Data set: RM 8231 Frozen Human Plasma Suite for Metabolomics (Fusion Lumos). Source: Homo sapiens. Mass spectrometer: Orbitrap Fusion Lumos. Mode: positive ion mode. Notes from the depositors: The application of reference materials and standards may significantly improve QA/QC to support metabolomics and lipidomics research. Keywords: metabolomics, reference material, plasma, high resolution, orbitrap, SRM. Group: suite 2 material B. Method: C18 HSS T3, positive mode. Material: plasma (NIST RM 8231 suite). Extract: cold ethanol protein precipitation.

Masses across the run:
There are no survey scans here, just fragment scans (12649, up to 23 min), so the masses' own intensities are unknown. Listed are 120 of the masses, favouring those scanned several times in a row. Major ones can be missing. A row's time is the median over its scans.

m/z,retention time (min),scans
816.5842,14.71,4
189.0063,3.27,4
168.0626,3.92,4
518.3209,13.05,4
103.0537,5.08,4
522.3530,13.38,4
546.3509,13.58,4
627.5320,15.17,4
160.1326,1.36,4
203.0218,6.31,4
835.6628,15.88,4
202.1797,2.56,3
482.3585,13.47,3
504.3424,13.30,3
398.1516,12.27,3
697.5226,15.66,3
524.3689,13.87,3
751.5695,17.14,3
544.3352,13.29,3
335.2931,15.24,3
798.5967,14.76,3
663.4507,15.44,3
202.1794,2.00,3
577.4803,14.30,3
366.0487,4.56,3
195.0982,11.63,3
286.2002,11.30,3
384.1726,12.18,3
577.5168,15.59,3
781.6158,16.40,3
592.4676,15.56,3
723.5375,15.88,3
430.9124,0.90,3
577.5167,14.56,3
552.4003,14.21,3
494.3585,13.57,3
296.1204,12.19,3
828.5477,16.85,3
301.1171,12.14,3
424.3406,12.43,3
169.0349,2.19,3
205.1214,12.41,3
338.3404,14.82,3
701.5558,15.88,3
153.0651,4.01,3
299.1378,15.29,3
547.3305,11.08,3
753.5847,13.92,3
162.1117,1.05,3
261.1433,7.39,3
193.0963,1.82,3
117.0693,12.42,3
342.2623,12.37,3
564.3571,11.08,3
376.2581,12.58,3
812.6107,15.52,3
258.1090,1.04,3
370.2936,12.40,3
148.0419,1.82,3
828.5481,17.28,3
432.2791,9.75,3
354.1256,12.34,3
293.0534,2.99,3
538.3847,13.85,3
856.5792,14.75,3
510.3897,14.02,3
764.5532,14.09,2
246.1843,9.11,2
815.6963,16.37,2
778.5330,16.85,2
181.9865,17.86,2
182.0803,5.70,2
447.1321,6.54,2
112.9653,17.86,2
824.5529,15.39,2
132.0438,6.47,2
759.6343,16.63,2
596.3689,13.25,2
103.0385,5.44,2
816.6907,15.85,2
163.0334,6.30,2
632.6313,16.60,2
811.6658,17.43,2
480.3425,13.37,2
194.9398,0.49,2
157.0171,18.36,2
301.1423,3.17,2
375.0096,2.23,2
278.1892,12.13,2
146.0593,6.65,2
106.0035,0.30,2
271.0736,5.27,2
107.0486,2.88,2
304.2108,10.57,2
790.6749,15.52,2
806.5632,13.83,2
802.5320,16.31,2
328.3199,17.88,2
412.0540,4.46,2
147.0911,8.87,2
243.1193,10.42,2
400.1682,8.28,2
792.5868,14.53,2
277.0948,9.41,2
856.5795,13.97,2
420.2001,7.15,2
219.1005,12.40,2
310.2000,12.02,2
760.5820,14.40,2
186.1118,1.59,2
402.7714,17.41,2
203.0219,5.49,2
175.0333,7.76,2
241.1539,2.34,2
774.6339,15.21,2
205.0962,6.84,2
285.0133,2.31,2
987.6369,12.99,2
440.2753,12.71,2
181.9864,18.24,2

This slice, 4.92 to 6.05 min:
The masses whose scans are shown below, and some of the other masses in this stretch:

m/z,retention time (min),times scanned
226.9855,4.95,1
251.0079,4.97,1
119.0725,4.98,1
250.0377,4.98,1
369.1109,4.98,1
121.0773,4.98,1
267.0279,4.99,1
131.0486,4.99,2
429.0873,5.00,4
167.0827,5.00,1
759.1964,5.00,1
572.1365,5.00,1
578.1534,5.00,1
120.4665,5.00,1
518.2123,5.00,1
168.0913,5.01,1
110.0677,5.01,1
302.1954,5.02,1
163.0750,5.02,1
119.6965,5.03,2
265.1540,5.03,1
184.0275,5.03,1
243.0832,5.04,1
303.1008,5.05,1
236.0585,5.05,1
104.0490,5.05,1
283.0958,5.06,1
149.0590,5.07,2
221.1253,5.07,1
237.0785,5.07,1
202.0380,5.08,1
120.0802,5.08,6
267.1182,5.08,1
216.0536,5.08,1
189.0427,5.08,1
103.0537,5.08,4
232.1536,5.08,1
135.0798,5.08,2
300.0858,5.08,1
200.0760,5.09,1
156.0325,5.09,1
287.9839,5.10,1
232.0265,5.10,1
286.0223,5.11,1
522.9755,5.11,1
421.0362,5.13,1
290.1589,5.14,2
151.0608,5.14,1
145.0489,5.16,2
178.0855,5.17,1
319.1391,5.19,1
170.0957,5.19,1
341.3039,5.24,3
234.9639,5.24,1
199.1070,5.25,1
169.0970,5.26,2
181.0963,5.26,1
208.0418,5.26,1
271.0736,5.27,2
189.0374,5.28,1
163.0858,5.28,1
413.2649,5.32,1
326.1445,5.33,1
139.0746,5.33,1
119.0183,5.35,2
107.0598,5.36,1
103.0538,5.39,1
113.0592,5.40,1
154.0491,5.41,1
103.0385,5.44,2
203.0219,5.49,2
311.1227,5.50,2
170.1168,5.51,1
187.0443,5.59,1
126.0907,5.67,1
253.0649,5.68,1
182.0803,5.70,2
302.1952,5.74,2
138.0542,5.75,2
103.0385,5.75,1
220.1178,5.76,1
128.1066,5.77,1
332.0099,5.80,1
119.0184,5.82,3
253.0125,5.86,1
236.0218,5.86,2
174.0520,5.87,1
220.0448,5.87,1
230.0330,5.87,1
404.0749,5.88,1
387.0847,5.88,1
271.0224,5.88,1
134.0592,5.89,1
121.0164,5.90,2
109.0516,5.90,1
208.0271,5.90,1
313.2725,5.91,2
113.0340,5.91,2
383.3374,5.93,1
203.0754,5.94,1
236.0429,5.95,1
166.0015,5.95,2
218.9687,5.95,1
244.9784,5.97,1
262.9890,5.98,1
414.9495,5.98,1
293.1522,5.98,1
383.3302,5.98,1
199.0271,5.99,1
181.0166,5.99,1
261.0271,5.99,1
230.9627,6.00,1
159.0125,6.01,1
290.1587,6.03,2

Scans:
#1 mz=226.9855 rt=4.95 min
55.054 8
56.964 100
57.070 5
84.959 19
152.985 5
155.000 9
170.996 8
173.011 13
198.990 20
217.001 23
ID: Probably not a sample metabolite as such: calcium adduct ion, CaC7H7O6+. Confidence 0.53.

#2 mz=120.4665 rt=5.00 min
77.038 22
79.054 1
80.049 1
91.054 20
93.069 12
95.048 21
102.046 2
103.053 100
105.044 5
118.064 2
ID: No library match. Formula: undetermined.

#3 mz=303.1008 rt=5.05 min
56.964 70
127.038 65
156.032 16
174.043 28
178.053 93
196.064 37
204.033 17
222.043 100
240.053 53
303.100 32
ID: Probably not a sample metabolite as such: calcium adduct ion, CaC14H19N2O3+. Confidence 0.52.

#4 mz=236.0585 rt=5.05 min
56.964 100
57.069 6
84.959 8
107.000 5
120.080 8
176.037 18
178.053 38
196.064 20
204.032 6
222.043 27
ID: Probably not a sample metabolite as such: calcium adduct ion, CaC10H14NO3+. Confidence 0.51.

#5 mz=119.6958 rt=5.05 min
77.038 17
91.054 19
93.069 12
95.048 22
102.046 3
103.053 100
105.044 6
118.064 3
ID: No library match. Formula: undetermined.

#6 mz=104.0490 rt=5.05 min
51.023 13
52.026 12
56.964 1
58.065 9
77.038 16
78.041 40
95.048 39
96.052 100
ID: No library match. Formula: undetermined. Mass differences fit HCN to 77.038. By mass alone: 77.038 C6H5+, 51.023 C4H3+.

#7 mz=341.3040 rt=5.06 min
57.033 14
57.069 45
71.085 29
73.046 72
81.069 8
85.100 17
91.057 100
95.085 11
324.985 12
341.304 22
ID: Ion formula C21H41O3+; adduct and structure open. Much of the strong signal is not assigned to this ion.

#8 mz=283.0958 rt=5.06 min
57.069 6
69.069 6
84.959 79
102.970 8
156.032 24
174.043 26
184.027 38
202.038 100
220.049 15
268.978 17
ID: Probably not a sample metabolite as such: calcium adduct ion, CaC11H19N2O4+. Confidence 0.78.

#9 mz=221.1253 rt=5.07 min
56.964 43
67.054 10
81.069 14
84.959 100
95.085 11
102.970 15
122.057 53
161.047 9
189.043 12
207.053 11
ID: Ion formula probably C10H18N2NaO2+. Much of the strong signal is not assigned to this ion.

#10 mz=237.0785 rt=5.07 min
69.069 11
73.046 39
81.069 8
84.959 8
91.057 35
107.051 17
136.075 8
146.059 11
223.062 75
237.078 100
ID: Reads as siloxane background ion. Confidence 0.95.

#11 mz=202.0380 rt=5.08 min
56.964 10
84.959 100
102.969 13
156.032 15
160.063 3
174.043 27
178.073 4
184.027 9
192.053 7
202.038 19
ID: Probably not a sample metabolite as such: calcium adduct ion, CaC6H12NO4+. Confidence 0.93.

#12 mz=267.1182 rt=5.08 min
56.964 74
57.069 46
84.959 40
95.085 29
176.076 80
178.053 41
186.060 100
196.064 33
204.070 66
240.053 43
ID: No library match. Formula: undetermined. By mass alone: 95.085 C7H11+, 57.069 C4H9+.

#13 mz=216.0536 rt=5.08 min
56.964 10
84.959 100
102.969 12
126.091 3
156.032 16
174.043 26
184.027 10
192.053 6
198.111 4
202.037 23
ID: Probably not a sample metabolite as such: calcium adduct ion, CaC7H14NO4+. Confidence 0.63.

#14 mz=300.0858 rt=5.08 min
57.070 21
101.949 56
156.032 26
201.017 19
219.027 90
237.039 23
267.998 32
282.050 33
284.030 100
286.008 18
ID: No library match. Formula: undetermined. By mass alone: 57.070 C4H9+.

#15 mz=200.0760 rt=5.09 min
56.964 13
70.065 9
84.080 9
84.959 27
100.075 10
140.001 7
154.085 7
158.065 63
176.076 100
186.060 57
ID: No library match. Formula: undetermined. Mass differences fit C2H2O to 158.065.

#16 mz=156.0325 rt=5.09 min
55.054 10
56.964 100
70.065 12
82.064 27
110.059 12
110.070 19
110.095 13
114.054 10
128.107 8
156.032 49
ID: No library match. Formula: undetermined. By mass alone: 110.059 C6H8NO+, 82.064 C5H8N+.

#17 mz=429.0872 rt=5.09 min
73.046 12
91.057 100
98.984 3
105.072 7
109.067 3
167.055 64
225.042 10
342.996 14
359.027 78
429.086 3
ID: Reads as siloxane background ion. Confidence 0.95.

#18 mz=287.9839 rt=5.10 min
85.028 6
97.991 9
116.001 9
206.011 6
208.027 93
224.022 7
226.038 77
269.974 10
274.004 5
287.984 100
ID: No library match. Formula: undetermined. Mass differences fit SO3 to 208.027. By mass alone: 85.028 C4H5O2+.

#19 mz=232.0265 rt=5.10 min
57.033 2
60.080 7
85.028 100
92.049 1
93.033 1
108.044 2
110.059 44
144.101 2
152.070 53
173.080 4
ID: Likely Paracetamol sulfate, CC(=O)Nc1ccc(OS(=O)(=O)O)cc1 (C8H9NO5S, [M+H]+). Confidence 0.80. Likely class: Organic sulfuric acids and derivatives.
Candidates for C8H9NO5S [M+H]+, with the chance of each:
  0.80 Paracetamol sulfate, CC(=O)Nc1ccc(OS(=O)(=O)O)cc1
  0.20 none of these
Peak formulas, by exact mass:
  85.028 C4H5O2+ (C4H5NO3S lost)
  110.059 C6H8NO+ (C2H2O4S lost)
  152.070 C8H10NO2+ (SO3 lost)

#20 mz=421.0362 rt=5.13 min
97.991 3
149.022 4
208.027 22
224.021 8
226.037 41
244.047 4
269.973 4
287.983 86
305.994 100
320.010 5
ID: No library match. Candidate ion formulas, none certain: C22H11ClFN2O4+ 0.90. If right, neutral C22H10ClFN2O4, [M+H]+.

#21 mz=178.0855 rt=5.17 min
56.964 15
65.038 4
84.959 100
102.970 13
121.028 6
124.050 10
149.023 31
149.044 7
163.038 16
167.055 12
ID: Ion formula C10H12NO2+; adduct and structure open. A better scan would help confirm this. Much of the strong signal is not assigned to this ion.

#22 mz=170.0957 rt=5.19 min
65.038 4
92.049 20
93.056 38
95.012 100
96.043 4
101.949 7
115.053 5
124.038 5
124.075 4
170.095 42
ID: Ion formula C12H12N+; adduct and structure open.

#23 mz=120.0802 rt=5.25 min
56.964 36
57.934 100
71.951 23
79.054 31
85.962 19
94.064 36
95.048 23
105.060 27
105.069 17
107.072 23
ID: Ion formula probably C8H10N+. Much of the strong signal is not assigned to this ion.

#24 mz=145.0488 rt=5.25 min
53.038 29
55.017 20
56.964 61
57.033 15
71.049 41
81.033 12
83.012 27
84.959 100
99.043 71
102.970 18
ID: Ion formula C6H9O4+; adduct and structure open. Confidence 0.99.
Peak formulas, by exact mass:
  53.038 C4H5+ (C2H4O4 lost)
  55.017 C3H3O+ (C3H6O3 lost)
  57.033 C3H5O+ (C3H4O3 lost)
  71.049 C4H7O+ (C2H2O3 lost)
  81.033 C5H5O+ (CH2O2 + H2O lost)
  83.012 C4H3O2+ (C2H6O2 lost)
  99.043 C5H7O2+ (CH2O2 lost)

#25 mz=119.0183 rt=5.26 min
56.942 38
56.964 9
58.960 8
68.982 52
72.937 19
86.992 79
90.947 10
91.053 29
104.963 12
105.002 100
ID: Probably not a sample metabolite as such: magnesium adduct ion, MgC2H7O4+. Confidence 0.87.

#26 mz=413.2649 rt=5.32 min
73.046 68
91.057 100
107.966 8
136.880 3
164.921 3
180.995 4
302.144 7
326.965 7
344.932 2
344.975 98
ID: Ion formula C24H38NaO4+; adduct and structure open. A better scan would help confirm this. Much of the strong signal is not assigned to this ion.

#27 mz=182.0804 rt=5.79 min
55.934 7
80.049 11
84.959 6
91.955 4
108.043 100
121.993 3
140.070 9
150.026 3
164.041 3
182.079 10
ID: Ion C9H12NO3+, likely [M+H]+ of C9H11NO3; structure open. Confidence 0.82.
Candidates for C9H11NO3 [M+H]+, with the chance of each:
  0.15 N-(4-hydroxy-3-methoxyphenyl)acetamide, COc1cc(NC(C)=O)ccc1O
  0.85 none of these
Peak formulas, by exact mass:
  80.049 C5H6N+ (C4H6O3 lost)
  108.043 C6H6NO+ (C3H6O2 lost)
  140.070 C7H10NO2+ (C2H2O lost)
  182.079 C9H12NO3+ precursor

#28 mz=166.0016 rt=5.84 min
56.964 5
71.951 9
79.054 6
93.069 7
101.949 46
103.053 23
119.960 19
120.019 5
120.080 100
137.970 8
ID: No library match. Formula: undetermined. Mass differences fit C2H6O to 119.960.

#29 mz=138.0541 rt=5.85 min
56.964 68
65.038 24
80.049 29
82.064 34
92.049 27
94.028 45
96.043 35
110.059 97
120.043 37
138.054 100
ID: [M+H-H2O]+ of C7H9NO3; a weak lead is 1-(2-hydroxyethyl)pyrrole-2-carboxylic acid, O=C(O)c1cccn1CCO or something close to it. Confidence 0.51.
Candidates, with the chance of each:
  0.26 1-(2-hydroxyethyl)pyrrole-2-carboxylic acid, O=C(O)c1cccn1CCO as [M+H-H2O]+
  0.03 4,5-dihydro-1H-pyrano[3,4-b]pyrrol-7-one, O=C1OCCc2cc[nH]c21 as [M+H]+
  0.71 none of these
Peak formulas, by exact mass:
  65.038 C5H5+ (C2H3NO2 lost)
  80.049 C5H6N+ (C2H2O2 lost)
  82.064 C5H8N+ (C2O2 lost)
  92.049 C6H6N+ (CH2O2 lost)
  94.028 C5H4NO+ (C2H4O lost)
  96.043 C5H6NO+ (C2H2O lost)
  110.059 C6H8NO+ (CO lost)
  120.043 C7H6NO+ (H2O lost)
  138.054 C7H8NO2+ precursor

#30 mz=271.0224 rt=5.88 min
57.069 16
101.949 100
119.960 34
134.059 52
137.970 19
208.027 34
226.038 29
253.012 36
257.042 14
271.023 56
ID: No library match. Formula: undetermined. By mass alone: 57.069 C4H9+.

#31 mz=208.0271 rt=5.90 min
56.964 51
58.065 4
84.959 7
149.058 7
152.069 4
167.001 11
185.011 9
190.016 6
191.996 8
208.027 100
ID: Probably not a sample metabolite as such: calcium adduct ion, CaC5H13N2O2Cl+. Confidence 0.75.

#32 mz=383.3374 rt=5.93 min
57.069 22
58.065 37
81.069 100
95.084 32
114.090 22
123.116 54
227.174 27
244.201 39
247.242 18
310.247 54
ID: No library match. Candidate ion formulas, none certain: C21H43N4O2+ 0.83. If right, neutral C21H42N4O2, [M+H]+. Under C21H43N4O2+: fragment formulas: 310.247 C17H32N3O2+, 244.201 C12H26N3O2+, 227.174 C12H23N2O2+, 123.116 C9H15+, 114.090 C6H12NO+, 95.084 C7H11+, 81.069 C6H9+, 58.065 C3H8N+, 57.069 C4H9+.

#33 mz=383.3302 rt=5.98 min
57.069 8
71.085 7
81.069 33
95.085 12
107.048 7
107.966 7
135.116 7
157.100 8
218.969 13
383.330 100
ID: Ion formula probably C27H43O+. Confidence 0.61.
Candidates for C27H42O [M+H]+, with the chance of each:
  0.04 3,5-cholestadien-7-one, CC(C)CCCC(C)C1CCC2C3C(=O)C=C4C=CCCC4(C)C3CCC12C
  0.03 CC(C)CCCC(C)C1CCC2C3C(C=O)=C4C=CCCC4(C)C3CCC12C
  0.03 CC(C)CCCC(C)C1CCC2C3=CC=C4CC(=O)CCC4(C)C3CCC21C
  0.90 none of these
Peak formulas, by exact mass:
  57.069 C4H9+
  71.085 C5H11+
  81.069 C6H9+
  95.085 C7H11+
  107.048 C7H7O+
  135.116 C10H15+
  157.100 C12H13+
  383.330 C27H43O+ precursor

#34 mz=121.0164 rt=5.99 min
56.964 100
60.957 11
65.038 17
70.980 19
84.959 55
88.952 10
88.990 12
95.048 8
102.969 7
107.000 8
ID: Probably not a sample metabolite as such: calcium adduct ion, CaC2H9O3+. Confidence 0.84.

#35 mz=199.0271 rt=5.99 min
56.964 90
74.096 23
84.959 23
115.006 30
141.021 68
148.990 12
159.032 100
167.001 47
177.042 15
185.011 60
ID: Probably not a sample metabolite as such: calcium adduct ion, CaC7H11O4+. Confidence 0.63.

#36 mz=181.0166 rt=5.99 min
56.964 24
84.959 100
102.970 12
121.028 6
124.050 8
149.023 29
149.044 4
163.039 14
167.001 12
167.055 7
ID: Probably not a sample metabolite as such: calcium adduct ion, CaC7H9O3+. Confidence 0.84.

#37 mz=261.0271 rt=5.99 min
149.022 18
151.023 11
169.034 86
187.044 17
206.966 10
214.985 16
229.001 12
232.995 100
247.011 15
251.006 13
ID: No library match. Candidate ion formulas, none certain: C6H15O7P2+ 0.23. Mass differences fit C2H4 to 232.995, CH4O to 229.001, C2H6O to 214.985.

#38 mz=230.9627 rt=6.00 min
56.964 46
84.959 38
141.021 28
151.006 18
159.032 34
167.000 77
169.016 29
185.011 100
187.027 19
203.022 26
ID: Probably not a sample metabolite as such: calcium adduct ion, CaC6H7O5S+. Confidence 0.51.

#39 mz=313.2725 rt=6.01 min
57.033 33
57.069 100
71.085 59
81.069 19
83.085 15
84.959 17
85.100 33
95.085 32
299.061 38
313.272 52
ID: Tentatively the lipid MG 16:0 (C19H38O4, [M+H-H2O]+). Confidence 0.63.
Peak formulas, by exact mass:
  57.033 C3H5O+
  57.069 C4H9+
  71.085 C5H11+
  81.069 C6H9+
  83.085 C6H11+
  85.100 C6H13+
  95.085 C7H11+
  313.272 C19H37O3+ precursor

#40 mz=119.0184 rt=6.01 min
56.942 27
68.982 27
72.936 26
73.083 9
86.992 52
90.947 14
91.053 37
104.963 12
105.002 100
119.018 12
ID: Probably not a sample metabolite as such: magnesium adduct ion, MgC2H7O4+. Confidence 0.87.

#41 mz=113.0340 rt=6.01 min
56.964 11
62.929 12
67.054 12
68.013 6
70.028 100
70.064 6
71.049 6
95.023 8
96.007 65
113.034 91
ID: [M+H]+ of C4H4N2O2; best candidate, uncertain: Uracil, O=c1cc[nH]c(=O)[nH]1. Confidence 0.60. Likely class: Diazines.
Candidates for C4H4N2O2 [M+H]+, with the chance of each:
  0.60 Uracil, O=c1cc[nH]c(=O)[nH]1
  0.40 none of these
Peak formulas, by exact mass:
  68.013 C3H2NO+ (CH3NO lost)
  70.028 C3H4NO+ (HNCO lost)
  95.023 C4H3N2O+ (H2O lost)
  96.007 C4H2NO2+ (NH3 lost)
  113.034 C4H5N2O2+ precursor

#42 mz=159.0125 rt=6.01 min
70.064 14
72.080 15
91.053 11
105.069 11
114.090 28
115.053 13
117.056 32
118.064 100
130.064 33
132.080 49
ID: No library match. Formula: undetermined.

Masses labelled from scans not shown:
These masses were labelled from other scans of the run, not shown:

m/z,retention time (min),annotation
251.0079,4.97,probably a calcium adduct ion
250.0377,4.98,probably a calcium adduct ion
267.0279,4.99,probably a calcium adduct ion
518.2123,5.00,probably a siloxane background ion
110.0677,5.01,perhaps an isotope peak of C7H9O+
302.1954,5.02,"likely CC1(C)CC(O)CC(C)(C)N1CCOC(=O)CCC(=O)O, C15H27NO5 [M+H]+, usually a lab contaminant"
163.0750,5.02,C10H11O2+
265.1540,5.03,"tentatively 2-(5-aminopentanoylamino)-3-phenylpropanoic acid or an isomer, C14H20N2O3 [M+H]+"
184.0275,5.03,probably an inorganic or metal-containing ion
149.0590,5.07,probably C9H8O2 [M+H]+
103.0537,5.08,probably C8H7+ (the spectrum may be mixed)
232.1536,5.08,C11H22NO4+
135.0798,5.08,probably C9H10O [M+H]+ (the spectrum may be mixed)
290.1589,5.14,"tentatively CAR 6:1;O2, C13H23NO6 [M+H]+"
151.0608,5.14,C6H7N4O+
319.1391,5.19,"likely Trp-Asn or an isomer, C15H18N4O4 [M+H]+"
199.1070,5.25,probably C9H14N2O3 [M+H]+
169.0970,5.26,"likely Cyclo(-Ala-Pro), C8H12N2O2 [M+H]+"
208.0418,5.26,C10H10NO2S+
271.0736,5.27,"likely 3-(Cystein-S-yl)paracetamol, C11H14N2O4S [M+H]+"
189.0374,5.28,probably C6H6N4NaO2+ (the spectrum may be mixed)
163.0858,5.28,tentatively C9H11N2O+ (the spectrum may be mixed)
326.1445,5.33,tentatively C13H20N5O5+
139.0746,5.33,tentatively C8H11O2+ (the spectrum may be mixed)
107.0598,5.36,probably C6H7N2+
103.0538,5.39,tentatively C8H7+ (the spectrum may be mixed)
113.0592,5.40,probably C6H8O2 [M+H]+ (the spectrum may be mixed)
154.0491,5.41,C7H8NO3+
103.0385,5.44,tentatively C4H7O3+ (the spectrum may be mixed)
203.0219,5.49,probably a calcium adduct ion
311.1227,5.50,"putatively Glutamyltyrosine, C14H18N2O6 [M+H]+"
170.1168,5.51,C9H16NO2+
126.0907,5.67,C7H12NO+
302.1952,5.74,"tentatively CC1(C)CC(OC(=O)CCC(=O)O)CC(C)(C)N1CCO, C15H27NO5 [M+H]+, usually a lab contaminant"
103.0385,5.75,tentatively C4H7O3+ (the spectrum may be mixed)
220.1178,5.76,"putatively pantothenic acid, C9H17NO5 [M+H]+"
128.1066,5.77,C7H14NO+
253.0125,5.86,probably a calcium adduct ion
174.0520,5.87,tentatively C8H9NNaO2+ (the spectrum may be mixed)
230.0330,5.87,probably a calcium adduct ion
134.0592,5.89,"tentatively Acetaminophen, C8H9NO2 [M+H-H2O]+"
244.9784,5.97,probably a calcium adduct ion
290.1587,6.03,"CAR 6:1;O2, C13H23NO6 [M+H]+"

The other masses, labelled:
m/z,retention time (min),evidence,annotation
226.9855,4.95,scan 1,probably a calcium adduct ion
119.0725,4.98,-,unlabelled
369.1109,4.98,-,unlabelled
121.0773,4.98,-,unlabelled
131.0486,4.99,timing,probably [M+H-H2O]+ of the molecule that gives 149.0590 (C9H8O2)
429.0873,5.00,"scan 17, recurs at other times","probably a siloxane background ion (perhaps background, or a peak's tail)"
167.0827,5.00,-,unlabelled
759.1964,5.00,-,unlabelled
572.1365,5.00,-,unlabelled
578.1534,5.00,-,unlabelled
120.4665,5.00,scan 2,unlabelled
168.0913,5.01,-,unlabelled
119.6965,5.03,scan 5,unlabelled
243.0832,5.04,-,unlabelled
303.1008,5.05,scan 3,probably a calcium adduct ion
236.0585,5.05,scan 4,probably a calcium adduct ion
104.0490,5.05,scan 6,unlabelled
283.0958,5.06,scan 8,probably a calcium adduct ion
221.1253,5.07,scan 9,tentatively C10H18N2NaO2+ (the spectrum may be mixed)
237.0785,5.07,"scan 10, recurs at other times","probably a siloxane background ion (perhaps background, or a peak's tail)"
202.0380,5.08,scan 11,probably a calcium adduct ion
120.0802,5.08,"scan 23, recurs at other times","tentatively C8H10N+ (the spectrum may be mixed) (perhaps background, or a peak's tail)"
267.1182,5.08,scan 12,unlabelled
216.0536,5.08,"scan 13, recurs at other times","probably a calcium adduct ion (perhaps background, or a peak's tail)"
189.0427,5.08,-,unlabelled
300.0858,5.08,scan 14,unlabelled
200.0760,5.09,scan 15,unlabelled
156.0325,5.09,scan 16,unlabelled
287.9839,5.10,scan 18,unlabelled
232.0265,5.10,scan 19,"likely Paracetamol sulfate, C8H9NO5S [M+H]+"
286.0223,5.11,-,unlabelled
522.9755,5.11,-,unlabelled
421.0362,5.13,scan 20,unlabelled
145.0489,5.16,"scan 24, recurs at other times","C6H9O4+ (perhaps background, or a peak's tail)"
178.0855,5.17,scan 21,probably C10H12NO2+ (the spectrum may be mixed)
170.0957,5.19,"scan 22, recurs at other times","probably C12H12N+ (perhaps background, or a peak's tail)"
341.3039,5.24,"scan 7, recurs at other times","probably C21H41O3+ (the spectrum may be mixed) (perhaps background, or a peak's tail)"
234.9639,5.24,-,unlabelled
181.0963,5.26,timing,probably [M+H-H2O]+ of the molecule that gives 199.1070 (C9H14N2O3)
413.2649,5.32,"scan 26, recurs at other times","probably C24H38NaO4+ (the spectrum may be mixed) (perhaps background, or a peak's tail)"
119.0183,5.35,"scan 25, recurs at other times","probably a magnesium adduct ion (perhaps background, or a peak's tail)"
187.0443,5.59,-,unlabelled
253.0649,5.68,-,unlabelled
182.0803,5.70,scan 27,probably C9H11NO3 [M+H]+
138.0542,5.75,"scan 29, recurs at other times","tentatively 1-(2-hydroxyethyl)pyrrole-2-carboxylic acid or an isomer, C7H9NO3 [M+H-H2O]+ (perhaps background, or a peak's tail)"
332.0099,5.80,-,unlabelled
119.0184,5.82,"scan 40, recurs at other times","probably a magnesium adduct ion (perhaps background, or a peak's tail)"
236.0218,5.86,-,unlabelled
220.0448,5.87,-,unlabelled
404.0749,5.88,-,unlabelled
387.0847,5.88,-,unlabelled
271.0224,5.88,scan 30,unlabelled
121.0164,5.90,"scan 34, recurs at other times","probably a calcium adduct ion (perhaps background, or a peak's tail)"
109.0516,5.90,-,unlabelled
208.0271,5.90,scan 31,probably a calcium adduct ion
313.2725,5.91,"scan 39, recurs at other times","tentatively MG 16:0, C19H38O4 [M+H-H2O]+ (perhaps background, or a peak's tail)"
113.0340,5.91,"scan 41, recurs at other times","tentatively Uracil, C4H4N2O2 [M+H]+ (perhaps background, or a peak's tail)"
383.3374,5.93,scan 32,unlabelled
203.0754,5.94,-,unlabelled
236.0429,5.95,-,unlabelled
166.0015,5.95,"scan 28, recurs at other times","unlabelled (perhaps background, or a peak's tail)"
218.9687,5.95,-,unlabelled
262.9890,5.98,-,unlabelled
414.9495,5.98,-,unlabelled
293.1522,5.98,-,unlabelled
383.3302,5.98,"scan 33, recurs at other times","tentatively C27H43O+ (perhaps background, or a peak's tail)"
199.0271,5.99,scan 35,probably a calcium adduct ion
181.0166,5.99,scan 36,probably a calcium adduct ion
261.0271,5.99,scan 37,unlabelled
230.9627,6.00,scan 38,probably a calcium adduct ion
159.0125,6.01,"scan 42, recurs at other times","unlabelled (perhaps background, or a peak's tail)"

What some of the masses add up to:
- At 5.07 min, 2 masses probably come from one molecule, C9H8O2: 149.0590 [M+H]+ and 131.0486 [M+H-H2O]+.
- At 5.25 min, 2 masses probably come from one molecule, C9H14N2O3: 199.1070 [M+H]+ and 181.0963 [M+H-H2O]+.